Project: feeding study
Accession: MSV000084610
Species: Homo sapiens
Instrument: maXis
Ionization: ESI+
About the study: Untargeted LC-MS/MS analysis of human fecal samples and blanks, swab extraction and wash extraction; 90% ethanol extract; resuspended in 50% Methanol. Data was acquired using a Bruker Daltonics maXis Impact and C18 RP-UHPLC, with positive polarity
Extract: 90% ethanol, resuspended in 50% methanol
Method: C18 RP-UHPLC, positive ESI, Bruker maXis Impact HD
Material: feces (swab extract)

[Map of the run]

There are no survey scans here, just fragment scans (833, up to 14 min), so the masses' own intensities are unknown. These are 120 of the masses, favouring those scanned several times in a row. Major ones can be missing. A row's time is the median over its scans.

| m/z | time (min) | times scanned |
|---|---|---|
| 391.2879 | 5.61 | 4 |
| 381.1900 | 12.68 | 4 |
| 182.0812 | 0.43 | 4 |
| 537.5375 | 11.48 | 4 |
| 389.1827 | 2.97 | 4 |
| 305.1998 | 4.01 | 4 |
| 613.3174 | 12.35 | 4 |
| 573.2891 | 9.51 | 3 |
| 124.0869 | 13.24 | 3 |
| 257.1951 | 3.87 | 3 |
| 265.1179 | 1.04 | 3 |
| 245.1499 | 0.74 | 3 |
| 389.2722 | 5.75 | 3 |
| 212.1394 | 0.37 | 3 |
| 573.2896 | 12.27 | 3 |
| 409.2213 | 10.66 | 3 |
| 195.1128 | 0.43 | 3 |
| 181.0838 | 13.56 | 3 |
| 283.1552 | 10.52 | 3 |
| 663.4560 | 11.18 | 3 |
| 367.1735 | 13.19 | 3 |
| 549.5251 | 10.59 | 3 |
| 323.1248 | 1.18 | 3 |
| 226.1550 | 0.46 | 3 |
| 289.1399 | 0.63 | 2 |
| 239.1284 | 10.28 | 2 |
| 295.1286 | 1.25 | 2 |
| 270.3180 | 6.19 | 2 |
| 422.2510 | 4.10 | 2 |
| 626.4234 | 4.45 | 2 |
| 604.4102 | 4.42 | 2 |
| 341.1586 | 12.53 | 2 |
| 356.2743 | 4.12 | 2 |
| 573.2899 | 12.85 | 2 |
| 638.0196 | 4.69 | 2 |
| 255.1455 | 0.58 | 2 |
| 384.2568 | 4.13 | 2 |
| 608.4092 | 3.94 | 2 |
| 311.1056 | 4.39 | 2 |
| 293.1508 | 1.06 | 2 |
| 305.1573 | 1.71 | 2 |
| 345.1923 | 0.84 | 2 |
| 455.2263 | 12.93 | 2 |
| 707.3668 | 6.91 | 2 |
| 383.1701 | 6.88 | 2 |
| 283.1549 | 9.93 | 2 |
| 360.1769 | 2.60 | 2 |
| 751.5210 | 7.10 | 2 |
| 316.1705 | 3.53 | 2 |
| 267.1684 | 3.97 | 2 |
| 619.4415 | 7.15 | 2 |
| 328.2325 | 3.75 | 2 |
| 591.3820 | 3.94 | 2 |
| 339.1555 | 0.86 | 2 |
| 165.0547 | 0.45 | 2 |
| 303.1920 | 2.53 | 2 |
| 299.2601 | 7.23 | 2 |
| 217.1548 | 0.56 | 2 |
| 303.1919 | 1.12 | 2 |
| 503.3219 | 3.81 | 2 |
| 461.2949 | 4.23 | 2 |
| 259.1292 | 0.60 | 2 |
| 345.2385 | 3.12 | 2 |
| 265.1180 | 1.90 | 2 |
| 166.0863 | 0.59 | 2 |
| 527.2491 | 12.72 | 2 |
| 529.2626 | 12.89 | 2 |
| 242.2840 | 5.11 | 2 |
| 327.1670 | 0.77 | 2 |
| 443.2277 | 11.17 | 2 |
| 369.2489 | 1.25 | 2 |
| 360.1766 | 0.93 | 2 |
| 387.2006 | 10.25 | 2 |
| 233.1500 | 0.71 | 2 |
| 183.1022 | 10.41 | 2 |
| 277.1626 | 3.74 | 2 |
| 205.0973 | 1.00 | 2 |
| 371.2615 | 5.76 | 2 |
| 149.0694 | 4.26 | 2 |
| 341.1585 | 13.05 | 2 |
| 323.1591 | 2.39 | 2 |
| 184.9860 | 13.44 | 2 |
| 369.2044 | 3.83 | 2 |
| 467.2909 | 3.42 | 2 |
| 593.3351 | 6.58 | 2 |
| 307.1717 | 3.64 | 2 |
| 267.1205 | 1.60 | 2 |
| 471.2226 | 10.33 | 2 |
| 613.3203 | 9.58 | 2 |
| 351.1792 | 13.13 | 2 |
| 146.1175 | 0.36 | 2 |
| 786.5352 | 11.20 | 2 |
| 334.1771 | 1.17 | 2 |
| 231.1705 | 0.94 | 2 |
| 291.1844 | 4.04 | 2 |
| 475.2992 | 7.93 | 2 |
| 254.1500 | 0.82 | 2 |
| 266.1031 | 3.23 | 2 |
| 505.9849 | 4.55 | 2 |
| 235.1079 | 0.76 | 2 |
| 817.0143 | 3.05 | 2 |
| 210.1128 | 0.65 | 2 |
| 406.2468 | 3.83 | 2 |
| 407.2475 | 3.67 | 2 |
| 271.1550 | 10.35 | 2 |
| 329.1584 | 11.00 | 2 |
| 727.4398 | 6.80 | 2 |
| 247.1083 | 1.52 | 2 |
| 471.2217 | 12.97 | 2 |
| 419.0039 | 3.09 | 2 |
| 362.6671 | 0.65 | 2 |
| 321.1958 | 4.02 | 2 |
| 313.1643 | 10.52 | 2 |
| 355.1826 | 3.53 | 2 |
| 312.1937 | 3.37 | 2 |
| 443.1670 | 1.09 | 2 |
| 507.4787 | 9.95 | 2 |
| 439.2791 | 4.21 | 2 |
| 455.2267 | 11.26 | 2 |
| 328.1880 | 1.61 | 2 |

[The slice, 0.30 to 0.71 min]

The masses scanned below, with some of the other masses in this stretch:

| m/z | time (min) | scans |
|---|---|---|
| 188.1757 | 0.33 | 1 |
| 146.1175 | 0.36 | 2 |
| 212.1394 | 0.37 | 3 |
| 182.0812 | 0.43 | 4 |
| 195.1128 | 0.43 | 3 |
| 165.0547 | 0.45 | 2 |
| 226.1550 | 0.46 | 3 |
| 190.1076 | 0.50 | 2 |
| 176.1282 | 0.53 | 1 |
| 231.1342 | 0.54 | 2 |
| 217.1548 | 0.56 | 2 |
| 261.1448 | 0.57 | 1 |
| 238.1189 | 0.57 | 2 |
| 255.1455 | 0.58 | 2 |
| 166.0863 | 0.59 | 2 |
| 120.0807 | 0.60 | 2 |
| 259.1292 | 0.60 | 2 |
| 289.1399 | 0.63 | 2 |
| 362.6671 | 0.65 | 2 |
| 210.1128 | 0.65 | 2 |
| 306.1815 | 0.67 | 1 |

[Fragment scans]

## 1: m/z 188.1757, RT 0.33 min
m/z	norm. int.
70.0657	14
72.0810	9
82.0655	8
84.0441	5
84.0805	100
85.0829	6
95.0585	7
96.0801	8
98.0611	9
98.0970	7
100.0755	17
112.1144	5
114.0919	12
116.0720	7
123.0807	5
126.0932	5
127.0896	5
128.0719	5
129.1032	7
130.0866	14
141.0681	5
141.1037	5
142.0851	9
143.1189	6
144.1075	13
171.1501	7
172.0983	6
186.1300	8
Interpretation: Ion C9H22N3O+, likely [M+H]+ of C9H21N3O; structure open. Estimated probability 0.96.
Peak formulas, by exact mass:
70.0657: C4H8N+
72.0810: C4H10N+
82.0655: C5H8N+
84.0441: C4H6NO+
84.0805: C5H10N+
96.0801: C6H10N+
98.0611: C5H8NO+
98.0970: C6H12N+ (C3H10N2O lost)
100.0755: C5H10NO+ (C4H12N2 lost)
114.0919: C6H12NO+ (C3H10N2 lost)
129.1032: C6H13N2O+ (C3H9N lost)
143.1189: C7H15N2O+ (C2H7N lost)
171.1501: C9H19N2O+ (NH3 lost)

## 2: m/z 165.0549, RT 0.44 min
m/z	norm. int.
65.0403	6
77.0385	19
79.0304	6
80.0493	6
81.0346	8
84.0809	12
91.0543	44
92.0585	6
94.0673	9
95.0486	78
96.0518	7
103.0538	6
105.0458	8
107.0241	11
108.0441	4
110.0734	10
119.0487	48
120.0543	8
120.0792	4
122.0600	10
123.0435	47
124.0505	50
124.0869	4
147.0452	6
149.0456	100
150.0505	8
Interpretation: Neutral losses: C2H2O to 123.0435, CH2O2 to 119.0487, C2H2O3 to 91.0543. Small ions: 65.0403 C5H5+. No formula scored well. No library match.

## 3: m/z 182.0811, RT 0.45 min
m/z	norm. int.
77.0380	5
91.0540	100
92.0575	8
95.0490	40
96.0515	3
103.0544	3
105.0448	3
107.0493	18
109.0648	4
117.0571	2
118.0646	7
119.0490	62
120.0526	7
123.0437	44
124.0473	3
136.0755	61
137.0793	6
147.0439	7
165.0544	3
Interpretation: Neutral formula C9H11NO3 ([M+H]+); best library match Tyrosine, SMILES c1cc(O)ccc1CC(N)C(=O)O.
Peak formulas, by exact mass:
77.0380: C6H5+ phenyl
91.0540: C7H7+ benzyl/tropylium
95.0490: C6H7O+ (C3H5NO2 lost)
103.0544: C8H7+ (CH5NO3 lost)
107.0493: C7H7O+ hydroxybenzyl
109.0648: C7H9O+ (C2H3NO2 lost)
118.0646: C8H8N+ (CH2O2 + H2O lost)
119.0490: C8H7O+ (CH5NO2 lost)
123.0437: C7H7O2+ (C2H5NO lost)
136.0755: C8H10NO+ tyrosine immonium
147.0439: C9H7O2+ (H2O + NH3 lost)
165.0544: C9H9O3+ (NH3 lost)

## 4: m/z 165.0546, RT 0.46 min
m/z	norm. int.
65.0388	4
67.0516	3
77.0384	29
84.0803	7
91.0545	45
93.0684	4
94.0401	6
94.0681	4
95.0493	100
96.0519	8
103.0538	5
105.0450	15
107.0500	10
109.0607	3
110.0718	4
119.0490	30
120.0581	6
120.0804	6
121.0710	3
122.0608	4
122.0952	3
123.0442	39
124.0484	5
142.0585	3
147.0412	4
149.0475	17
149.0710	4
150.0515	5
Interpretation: Appears at about the same time as scan 3, and the two masses fit one molecule, C9H11NO3, as [M+H]+ there and [M+H-NH3]+ here. That would make the ion C9H9O3+.
Peak formulas, by exact mass:
77.0384: C6H5+ (C3H4O3 lost)
91.0545: C7H7+ (C2H2O3 lost)
95.0493: C6H7O+ (C3H2O2 lost)
103.0538: C8H7+ (CH2O3 lost)
107.0500: C7H7O+ (C2H2O2 lost)
119.0490: C8H7O+ (CH2O2 lost)
123.0442: C7H7O2+ (C2H2O lost)

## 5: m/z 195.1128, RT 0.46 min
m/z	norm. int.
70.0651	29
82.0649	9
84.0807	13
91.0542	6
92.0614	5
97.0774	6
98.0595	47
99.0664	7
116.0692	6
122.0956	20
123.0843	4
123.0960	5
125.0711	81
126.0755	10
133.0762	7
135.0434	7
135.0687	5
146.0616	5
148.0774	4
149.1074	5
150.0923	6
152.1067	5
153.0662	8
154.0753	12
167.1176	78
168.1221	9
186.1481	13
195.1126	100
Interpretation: Ion formula C10H15N2O2+; adduct and structure open. Estimated probability 1.00. Likely class: Carboxylic acids and derivatives.
Peak formulas, by exact mass:
70.0651: C4H8N+
82.0649: C5H8N+
84.0807: C5H10N+
91.0542: C7H7+
97.0774: C5H9N2+ (C5H6O2 lost)
98.0595: C5H8NO+ (C5H7NO lost)
116.0692: C5H10NO2+ (C5H5N lost)
122.0956: C8H12N+ (C2H3NO2 lost)
125.0711: C6H9N2O+ (C4H6O lost)
133.0762: C8H9N2+ (C2H6O2 lost)
135.0434: C8H7O2+ (C2H8N2 lost)
146.0616: C9H8NO+
148.0774: C9H10NO+ (CH5NO lost)
149.1074: C9H13N2+ (CH2O2 lost)
150.0923: C9H12NO+ (CH3NO lost)
152.1067: C9H14NO+ (HNCO lost)
153.0662: C7H9N2O2+ (C3H6 lost)
167.1176: C9H15N2O+ (CO lost)
195.1126: C10H15N2O2+ (precursor)

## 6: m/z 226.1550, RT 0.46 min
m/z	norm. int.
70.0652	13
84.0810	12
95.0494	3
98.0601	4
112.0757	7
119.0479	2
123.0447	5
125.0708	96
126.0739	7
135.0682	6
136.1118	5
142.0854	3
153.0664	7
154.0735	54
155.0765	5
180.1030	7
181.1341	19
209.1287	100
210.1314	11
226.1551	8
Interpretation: Ion C11H20N3O2+, likely [M+H]+ of C11H19N3O2; structure open. Estimated probability 0.80. Likely class: Carboxylic acids and derivatives.
Peak formulas, by exact mass:
70.0652: C4H8N+
84.0810: C5H10N+
112.0757: C6H10NO+
123.0447: C7H7O2+
125.0708: C6H9N2O+
136.1118: C9H14N+ (C2H6N2O2 lost)
153.0664: C7H9N2O2+ (C4H11N lost)
180.1030: C10H14NO2+ (CH6N2 lost)
181.1341: C10H17N2O+ (CH3NO lost)
209.1287: C11H17N2O2+ (NH3 lost)
226.1551: C11H20N3O2+ (precursor)

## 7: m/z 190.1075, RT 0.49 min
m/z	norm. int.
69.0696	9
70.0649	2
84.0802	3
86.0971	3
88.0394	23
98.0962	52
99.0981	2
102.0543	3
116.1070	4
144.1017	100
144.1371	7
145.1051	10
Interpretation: Ion formula C8H16NO4+; adduct and structure open. Estimated probability 1.00. Likely class: Carboxylic acids and derivatives.
Peak formulas, by exact mass:
69.0696: C5H9+
88.0394: C3H6NO2+
98.0962: C6H12N+ (C2H4O4 lost)
116.1070: C6H14NO+ (C2H2O3 lost)
144.1017: C7H14NO2+ (CH2O2 lost)

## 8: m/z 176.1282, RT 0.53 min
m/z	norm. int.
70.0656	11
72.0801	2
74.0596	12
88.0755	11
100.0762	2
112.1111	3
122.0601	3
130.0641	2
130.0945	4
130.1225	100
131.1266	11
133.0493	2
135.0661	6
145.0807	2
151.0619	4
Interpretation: [M+H]+ of C8H17NO3; a weak lead is 2-(2-hydroxyethylamino)-4-methylpentanoic acid, CC(C)CC(NCCO)C(=O)O or something close to it. Estimated probability 0.56. Likely class: Carboxylic acids and derivatives.
Peak formulas, by exact mass:
70.0656: C4H8N+
74.0596: C3H8NO+
88.0755: C4H10NO+ (C4H8O2 lost)
130.1225: C7H16NO+ (CH2O2 lost)

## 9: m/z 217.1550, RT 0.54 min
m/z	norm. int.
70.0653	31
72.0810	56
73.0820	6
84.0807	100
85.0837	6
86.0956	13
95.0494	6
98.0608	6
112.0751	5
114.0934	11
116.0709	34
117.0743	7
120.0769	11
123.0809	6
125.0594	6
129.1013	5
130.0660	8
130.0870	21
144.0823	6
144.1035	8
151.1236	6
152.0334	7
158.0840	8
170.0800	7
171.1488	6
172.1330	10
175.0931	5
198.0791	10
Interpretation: Tentative composition C10H21N2O3+. Estimated probability 0.68.
Peak formulas, by exact mass:
70.0653: C4H8N+
72.0810: C4H10N+
84.0807: C5H10N+
86.0956: C5H12N+
95.0494: C6H7O+
98.0608: C5H8NO+
112.0751: C6H10NO+
116.0709: C5H10NO2+
125.0594: C7H9O2+
129.1013: C6H13N2O+ (C4H8O2 lost)
130.0870: C6H12NO2+ (C4H9NO lost)
144.1035: C7H14NO2+ (C3H7NO lost)
151.1236: C9H15N2+
171.1488: C9H19N2O+ (CH2O2 lost)
172.1330: C9H18NO2+ (CH3NO lost)

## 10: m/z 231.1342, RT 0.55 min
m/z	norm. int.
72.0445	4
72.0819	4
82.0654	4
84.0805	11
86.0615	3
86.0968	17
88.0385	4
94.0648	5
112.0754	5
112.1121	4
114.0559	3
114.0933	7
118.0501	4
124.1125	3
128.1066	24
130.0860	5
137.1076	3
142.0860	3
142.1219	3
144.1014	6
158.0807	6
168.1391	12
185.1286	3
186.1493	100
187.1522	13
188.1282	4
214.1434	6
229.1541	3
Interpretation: Tentative composition C10H19N2O4+. Some main peaks are unassigned, so the spectrum may be mixed.

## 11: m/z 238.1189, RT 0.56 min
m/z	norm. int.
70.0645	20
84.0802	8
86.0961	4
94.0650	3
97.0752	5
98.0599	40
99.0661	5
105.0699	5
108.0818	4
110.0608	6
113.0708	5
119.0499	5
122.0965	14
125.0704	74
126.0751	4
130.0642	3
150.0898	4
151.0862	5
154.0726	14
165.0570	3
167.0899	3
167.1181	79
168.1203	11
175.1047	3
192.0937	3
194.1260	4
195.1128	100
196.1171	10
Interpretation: Tentative composition C11H16N3O3+. Estimated probability 0.68.
Peak formulas, by exact mass:
70.0645: C4H8N+
84.0802: C5H10N+
86.0961: C5H12N+
97.0752: C5H9N2+
98.0599: C5H8NO+
105.0699: C8H9+
110.0608: C6H8NO+
113.0708: C5H9N2O+
119.0499: C8H7O+
122.0965: C8H12N+
125.0704: C6H9N2O+
150.0898: C9H12NO+ (C2H4N2O2 lost)
151.0862: C8H11N2O+ (C3H5NO2 lost)
167.1181: C9H15N2O+ (C2HNO2 lost)
195.1128: C10H15N2O2+ (HNCO lost)

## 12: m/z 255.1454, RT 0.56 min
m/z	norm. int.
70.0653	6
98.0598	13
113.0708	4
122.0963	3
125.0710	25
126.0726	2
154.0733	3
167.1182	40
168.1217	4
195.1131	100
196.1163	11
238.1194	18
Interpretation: Ion formula C11H19N4O3+; adduct and structure open. Estimated probability 0.99.
Peak formulas, by exact mass:
70.0653: C4H8N+
98.0598: C5H8NO+
125.0710: C6H9N2O+
167.1182: C9H15N2O+ (C2H4N2O2 lost)
195.1131: C10H15N2O2+ (CH4N2O lost)
238.1194: C11H16N3O3+ (NH3 lost)
Candidates for C11H18N4O3 [M+H]+, with the chance of each:
0.12 NC(O)=NCCCC1NC(=O)C2CCCN2C1=O (in silico)
0.88 not listed

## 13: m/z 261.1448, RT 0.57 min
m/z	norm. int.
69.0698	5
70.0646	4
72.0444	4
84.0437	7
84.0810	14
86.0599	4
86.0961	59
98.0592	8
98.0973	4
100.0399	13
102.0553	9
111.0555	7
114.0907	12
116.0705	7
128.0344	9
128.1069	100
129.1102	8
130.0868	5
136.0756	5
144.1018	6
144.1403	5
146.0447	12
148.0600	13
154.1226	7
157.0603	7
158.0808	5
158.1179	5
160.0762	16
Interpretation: Ion C11H21N2O5+, likely [M+H]+ of C11H20N2O5; structure open. Estimated probability 0.95.
Peak formulas, by exact mass:
69.0698: C5H9+
70.0646: C4H8N+
72.0444: C3H6NO+
84.0437: C4H6NO+
84.0810: C5H10N+
86.0599: C4H8NO+
86.0961: C5H12N+
98.0592: C5H8NO+
98.0973: C6H12N+
100.0399: C4H6NO2+
102.0553: C4H8NO2+
111.0555: C5H7N2O+
114.0907: C6H12NO+
116.0705: C5H10NO2+
128.0344: C5H6NO3+
128.1069: C7H14NO+
130.0868: C6H12NO2+
136.0756: C8H10NO+
144.1018: C7H14NO2+
146.0447: C5H8NO4+
148.0600: C5H10NO4+
154.1226: C9H16NO+
157.0603: C6H9N2O3+
158.0808: C7H12NO3+
158.1179: C8H16NO2+
160.0762: C10H10NO+

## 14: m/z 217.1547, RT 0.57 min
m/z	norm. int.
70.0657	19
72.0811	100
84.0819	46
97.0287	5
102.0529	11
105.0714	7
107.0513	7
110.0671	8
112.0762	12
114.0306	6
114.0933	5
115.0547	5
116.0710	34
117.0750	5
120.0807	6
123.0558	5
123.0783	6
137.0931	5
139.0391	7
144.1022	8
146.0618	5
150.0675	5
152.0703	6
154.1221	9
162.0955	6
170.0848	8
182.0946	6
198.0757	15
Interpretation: Ion C10H21N2O3+, likely [M+H]+ of C10H20N2O3; structure open. Estimated probability 0.74. Likely class: Carboxylic acids and derivatives.
Peak formulas, by exact mass:
70.0657: C4H8N+
72.0811: C4H10N+
84.0819: C5H10N+
97.0287: C5H5O2+
105.0714: C8H9+
112.0762: C6H10NO+
115.0547: C9H7+
116.0710: C5H10NO2+
120.0807: C8H10N+
137.0931: C4H13N2O3+ (C6H8 lost)
144.1022: C7H14NO2+ (C3H7NO lost)
154.1221: C9H16NO+ (CH5NO2 lost)

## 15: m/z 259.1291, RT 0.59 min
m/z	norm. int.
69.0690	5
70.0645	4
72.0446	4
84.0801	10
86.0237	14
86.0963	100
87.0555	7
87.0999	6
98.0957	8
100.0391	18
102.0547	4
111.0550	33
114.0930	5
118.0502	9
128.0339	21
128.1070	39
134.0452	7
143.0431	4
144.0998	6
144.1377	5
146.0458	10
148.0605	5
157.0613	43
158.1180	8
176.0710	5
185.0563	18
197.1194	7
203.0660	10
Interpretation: Tentative composition C11H19N2O5+. Estimated probability 0.69.
Peak formulas, by exact mass:
69.0690: C5H9+
84.0801: C5H10N+
86.0237: C3H4NO2+
86.0963: C5H12N+
87.0555: C3H7N2O+
98.0957: C6H12N+
100.0391: C4H6NO2+
111.0550: C5H7N2O+
114.0930: C6H12NO+
118.0502: C4H8NO3+
128.0339: C5H6NO3+
128.1070: C7H14NO+
134.0452: C4H8NO4+
144.1377: C8H18NO+
146.0458: C5H8NO4+
148.0605: C5H10NO4+
157.0613: C6H9N2O3+
158.1180: C8H16NO2+
176.0710: C10H10NO2+
185.0563: C7H9N2O4+ (C4H10O lost)
203.0660: C7H11N2O5+ (C4H8 lost)

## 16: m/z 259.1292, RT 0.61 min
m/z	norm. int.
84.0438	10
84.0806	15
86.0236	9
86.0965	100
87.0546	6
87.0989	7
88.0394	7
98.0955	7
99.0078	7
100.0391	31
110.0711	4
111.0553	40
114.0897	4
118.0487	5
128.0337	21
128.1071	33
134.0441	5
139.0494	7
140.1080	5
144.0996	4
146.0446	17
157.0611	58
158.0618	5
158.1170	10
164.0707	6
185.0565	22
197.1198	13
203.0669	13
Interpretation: Tentative composition C11H19N2O5+. Estimated probability 0.69.
Peak formulas, by exact mass:
84.0438: C4H6NO+
84.0806: C5H10N+
86.0236: C3H4NO2+
86.0965: C5H12N+
87.0546: C3H7N2O+
88.0394: C3H6NO2+
98.0955: C6H12N+
99.0078: C4H3O3+
100.0391: C4H6NO2+
111.0553: C5H7N2O+
114.0897: C6H12NO+
118.0487: C4H8NO3+
128.0337: C5H6NO3+
128.1071: C7H14NO+
134.0441: C4H8NO4+
139.0494: C6H7N2O2+
140.1080: C8H14NO+
146.0446: C5H8NO4+
157.0611: C6H9N2O3+
158.1170: C8H16NO2+
164.0707: C9H10NO2+
185.0565: C7H9N2O4+ (C4H10O lost)
203.0669: C7H11N2O5+ (C4H8 lost)

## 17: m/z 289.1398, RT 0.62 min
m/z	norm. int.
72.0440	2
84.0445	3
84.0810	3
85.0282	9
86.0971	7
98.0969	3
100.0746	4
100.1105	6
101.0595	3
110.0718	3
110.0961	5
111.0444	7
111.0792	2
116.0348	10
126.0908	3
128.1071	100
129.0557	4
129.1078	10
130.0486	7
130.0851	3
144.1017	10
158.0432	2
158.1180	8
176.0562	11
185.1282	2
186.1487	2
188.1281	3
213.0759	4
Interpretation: Tentative composition C12H21N2O6+. Estimated probability 0.70.
Peak formulas, by exact mass:
85.0282: C4H5O2+
86.0971: C5H12N+
100.1105: C6H14N+
110.0961: C7H12N+
111.0444: C6H7O2+
116.0348: C4H6NO3+
128.1071: C7H14NO+
129.0557: C6H9O3+
130.0486: C5H8NO3+
144.1017: C7H14NO2+
158.1180: C8H16NO2+
176.0562: C6H10NO5+

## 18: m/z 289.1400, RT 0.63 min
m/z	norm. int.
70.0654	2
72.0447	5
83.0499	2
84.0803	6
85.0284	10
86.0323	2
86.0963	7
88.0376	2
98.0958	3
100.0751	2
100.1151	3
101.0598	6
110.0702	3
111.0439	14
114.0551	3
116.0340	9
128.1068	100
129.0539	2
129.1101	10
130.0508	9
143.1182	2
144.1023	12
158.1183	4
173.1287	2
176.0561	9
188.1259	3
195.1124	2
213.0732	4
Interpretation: Tentative composition C12H21N2O6+. Estimated probability 0.70.
Peak formulas, by exact mass:
72.0447: C3H6NO+
84.0803: C5H10N+
85.0284: C4H5O2+
86.0963: C5H12N+
101.0598: C5H9O2+
111.0439: C6H7O2+
116.0340: C4H6NO3+
128.1068: C7H14NO+
130.0508: C5H8NO3+
144.1023: C7H14NO2+
158.1183: C8H16NO2+
176.0561: C6H10NO5+

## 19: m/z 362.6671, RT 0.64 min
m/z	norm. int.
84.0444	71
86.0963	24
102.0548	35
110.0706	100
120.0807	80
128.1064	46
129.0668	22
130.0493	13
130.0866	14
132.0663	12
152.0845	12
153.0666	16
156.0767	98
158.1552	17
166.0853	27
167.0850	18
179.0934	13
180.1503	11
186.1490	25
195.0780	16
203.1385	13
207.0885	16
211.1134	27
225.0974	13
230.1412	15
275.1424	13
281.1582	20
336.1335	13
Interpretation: Small ions: 102.0548 C4H8NO2+, 86.0963 C5H12N+. No formula scored well. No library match.

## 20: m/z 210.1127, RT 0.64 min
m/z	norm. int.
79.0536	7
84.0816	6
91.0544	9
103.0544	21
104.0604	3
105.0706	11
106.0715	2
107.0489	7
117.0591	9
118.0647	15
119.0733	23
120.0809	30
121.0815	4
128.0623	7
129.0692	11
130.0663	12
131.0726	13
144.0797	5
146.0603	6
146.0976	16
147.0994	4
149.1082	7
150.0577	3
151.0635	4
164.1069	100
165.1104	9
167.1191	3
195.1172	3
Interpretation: Likely 2-(2-hydroxyethylamino)-3-phenylpropanoic acid, O=C(O)C(Cc1ccccc1)NCCO (C11H15NO3, [M+H]+). Estimated probability 0.70.
Peak formulas, by exact mass:
79.0536: C6H7+
84.0816: C5H10N+
91.0544: C7H7+ benzyl/tropylium
103.0544: C8H7+
105.0706: C8H9+
107.0489: C7H7O+
118.0647: C8H8N+ (C3H8O3 lost)
120.0809: C8H10N+ phenylalanine immonium
129.0692: C10H9+
130.0663: C9H8N+
144.0797: C10H10N+
146.0603: C9H8NO+
146.0976: C10H12N+ (CH2O2 + H2O lost)
164.1069: C10H14NO+ (CH2O2 lost)
Candidates for C11H15NO3 [M+H]+, with the chance of each:
0.70 2-(2-hydroxyethylamino)-3-phenylpropanoic acid, O=C(O)C(Cc1ccccc1)NCCO
0.30 not listed

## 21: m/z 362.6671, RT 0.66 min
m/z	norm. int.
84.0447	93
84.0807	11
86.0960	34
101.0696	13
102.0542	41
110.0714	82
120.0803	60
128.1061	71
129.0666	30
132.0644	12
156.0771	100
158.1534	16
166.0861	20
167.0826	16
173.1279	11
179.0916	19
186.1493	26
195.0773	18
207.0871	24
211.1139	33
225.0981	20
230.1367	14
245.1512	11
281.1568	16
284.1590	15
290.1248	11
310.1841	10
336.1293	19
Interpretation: Small ions: 132.0644 C5H10NO3+, 102.0542 C4H8NO2+, 101.0696 C4H9N2O+, 86.0960 C5H12N+, 84.0807 C5H10N+. No formula scored well. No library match.

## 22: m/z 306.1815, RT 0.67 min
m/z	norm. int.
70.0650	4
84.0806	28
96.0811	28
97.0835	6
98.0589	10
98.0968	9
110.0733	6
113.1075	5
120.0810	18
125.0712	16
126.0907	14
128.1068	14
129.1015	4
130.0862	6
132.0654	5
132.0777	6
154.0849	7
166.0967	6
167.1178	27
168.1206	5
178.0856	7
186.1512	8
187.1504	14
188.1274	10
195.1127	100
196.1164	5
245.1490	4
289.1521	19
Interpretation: Tentative composition C16H24N3O3+. Estimated probability 0.53.
Peak formulas, by exact mass:
70.0650: C4H8N+
84.0806: C5H10N+
96.0811: C6H10N+
98.0589: C5H8NO+
98.0968: C6H12N+
113.1075: C6H13N2+
120.0810: C8H10N+
125.0712: C6H9N2O+
126.0907: C7H12NO+
128.1068: C7H14NO+
129.1015: C6H13N2O+
130.0862: C6H12NO2+
132.0654: C5H10NO3+
132.0777: C4H10N3O2+
154.0849: C8H12NO2+
166.0967: C8H12N3O+
167.1178: C9H15N2O+
178.0856: C10H12NO2+
188.1274: C9H18NO3+
195.1127: C10H15N2O2+
289.1521: C16H21N2O3+ (NH3 lost)

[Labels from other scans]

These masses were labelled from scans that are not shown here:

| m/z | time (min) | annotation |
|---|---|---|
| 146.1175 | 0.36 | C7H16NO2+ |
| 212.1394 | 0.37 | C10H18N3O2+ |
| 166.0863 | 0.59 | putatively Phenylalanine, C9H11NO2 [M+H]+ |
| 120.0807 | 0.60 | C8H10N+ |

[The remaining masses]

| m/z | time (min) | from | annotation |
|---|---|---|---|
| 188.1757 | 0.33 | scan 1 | probably C9H21N3O [M+H]+ |
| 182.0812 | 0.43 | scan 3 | putatively Tyrosine, C9H11NO3 [M+H]+ |
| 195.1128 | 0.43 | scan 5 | C10H15N2O2+ |
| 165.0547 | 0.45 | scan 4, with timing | probably [M+H-NH3]+ of the molecule that gives 182.0812 (putatively Tyrosine) |
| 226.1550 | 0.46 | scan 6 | probably C11H19N3O2 [M+H]+ |
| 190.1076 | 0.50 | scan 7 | C8H16NO4+ |
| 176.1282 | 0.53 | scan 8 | tentatively 2-(2-hydroxyethylamino)-4-methylpentanoic acid or an isomer, C8H17NO3 [M+H]+ |
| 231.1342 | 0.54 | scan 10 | tentatively C10H19N2O4+ (the spectrum may be mixed) |
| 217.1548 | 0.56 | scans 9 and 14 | probably C10H20N2O3 [M+H]+ |
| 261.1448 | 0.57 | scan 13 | probably C11H20N2O5 [M+H]+ |
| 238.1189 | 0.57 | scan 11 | tentatively C11H16N3O3+ |
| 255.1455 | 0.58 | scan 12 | C11H19N4O3+ |
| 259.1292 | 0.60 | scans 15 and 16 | tentatively C11H19N2O5+ |
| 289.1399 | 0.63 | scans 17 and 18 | tentatively C12H21N2O6+ |
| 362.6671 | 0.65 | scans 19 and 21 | unlabelled |
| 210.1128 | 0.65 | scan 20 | likely 2-(2-hydroxyethylamino)-3-phenylpropanoic acid, C11H15NO3 [M+H]+ |
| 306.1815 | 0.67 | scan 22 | tentatively C16H24N3O3+ |

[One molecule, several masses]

- At 0.43 min, 2 masses probably come from one molecule, putatively Tyrosine (C9H11NO3): 182.0812 [M+H]+ and 165.0547 [M+H-NH3]+.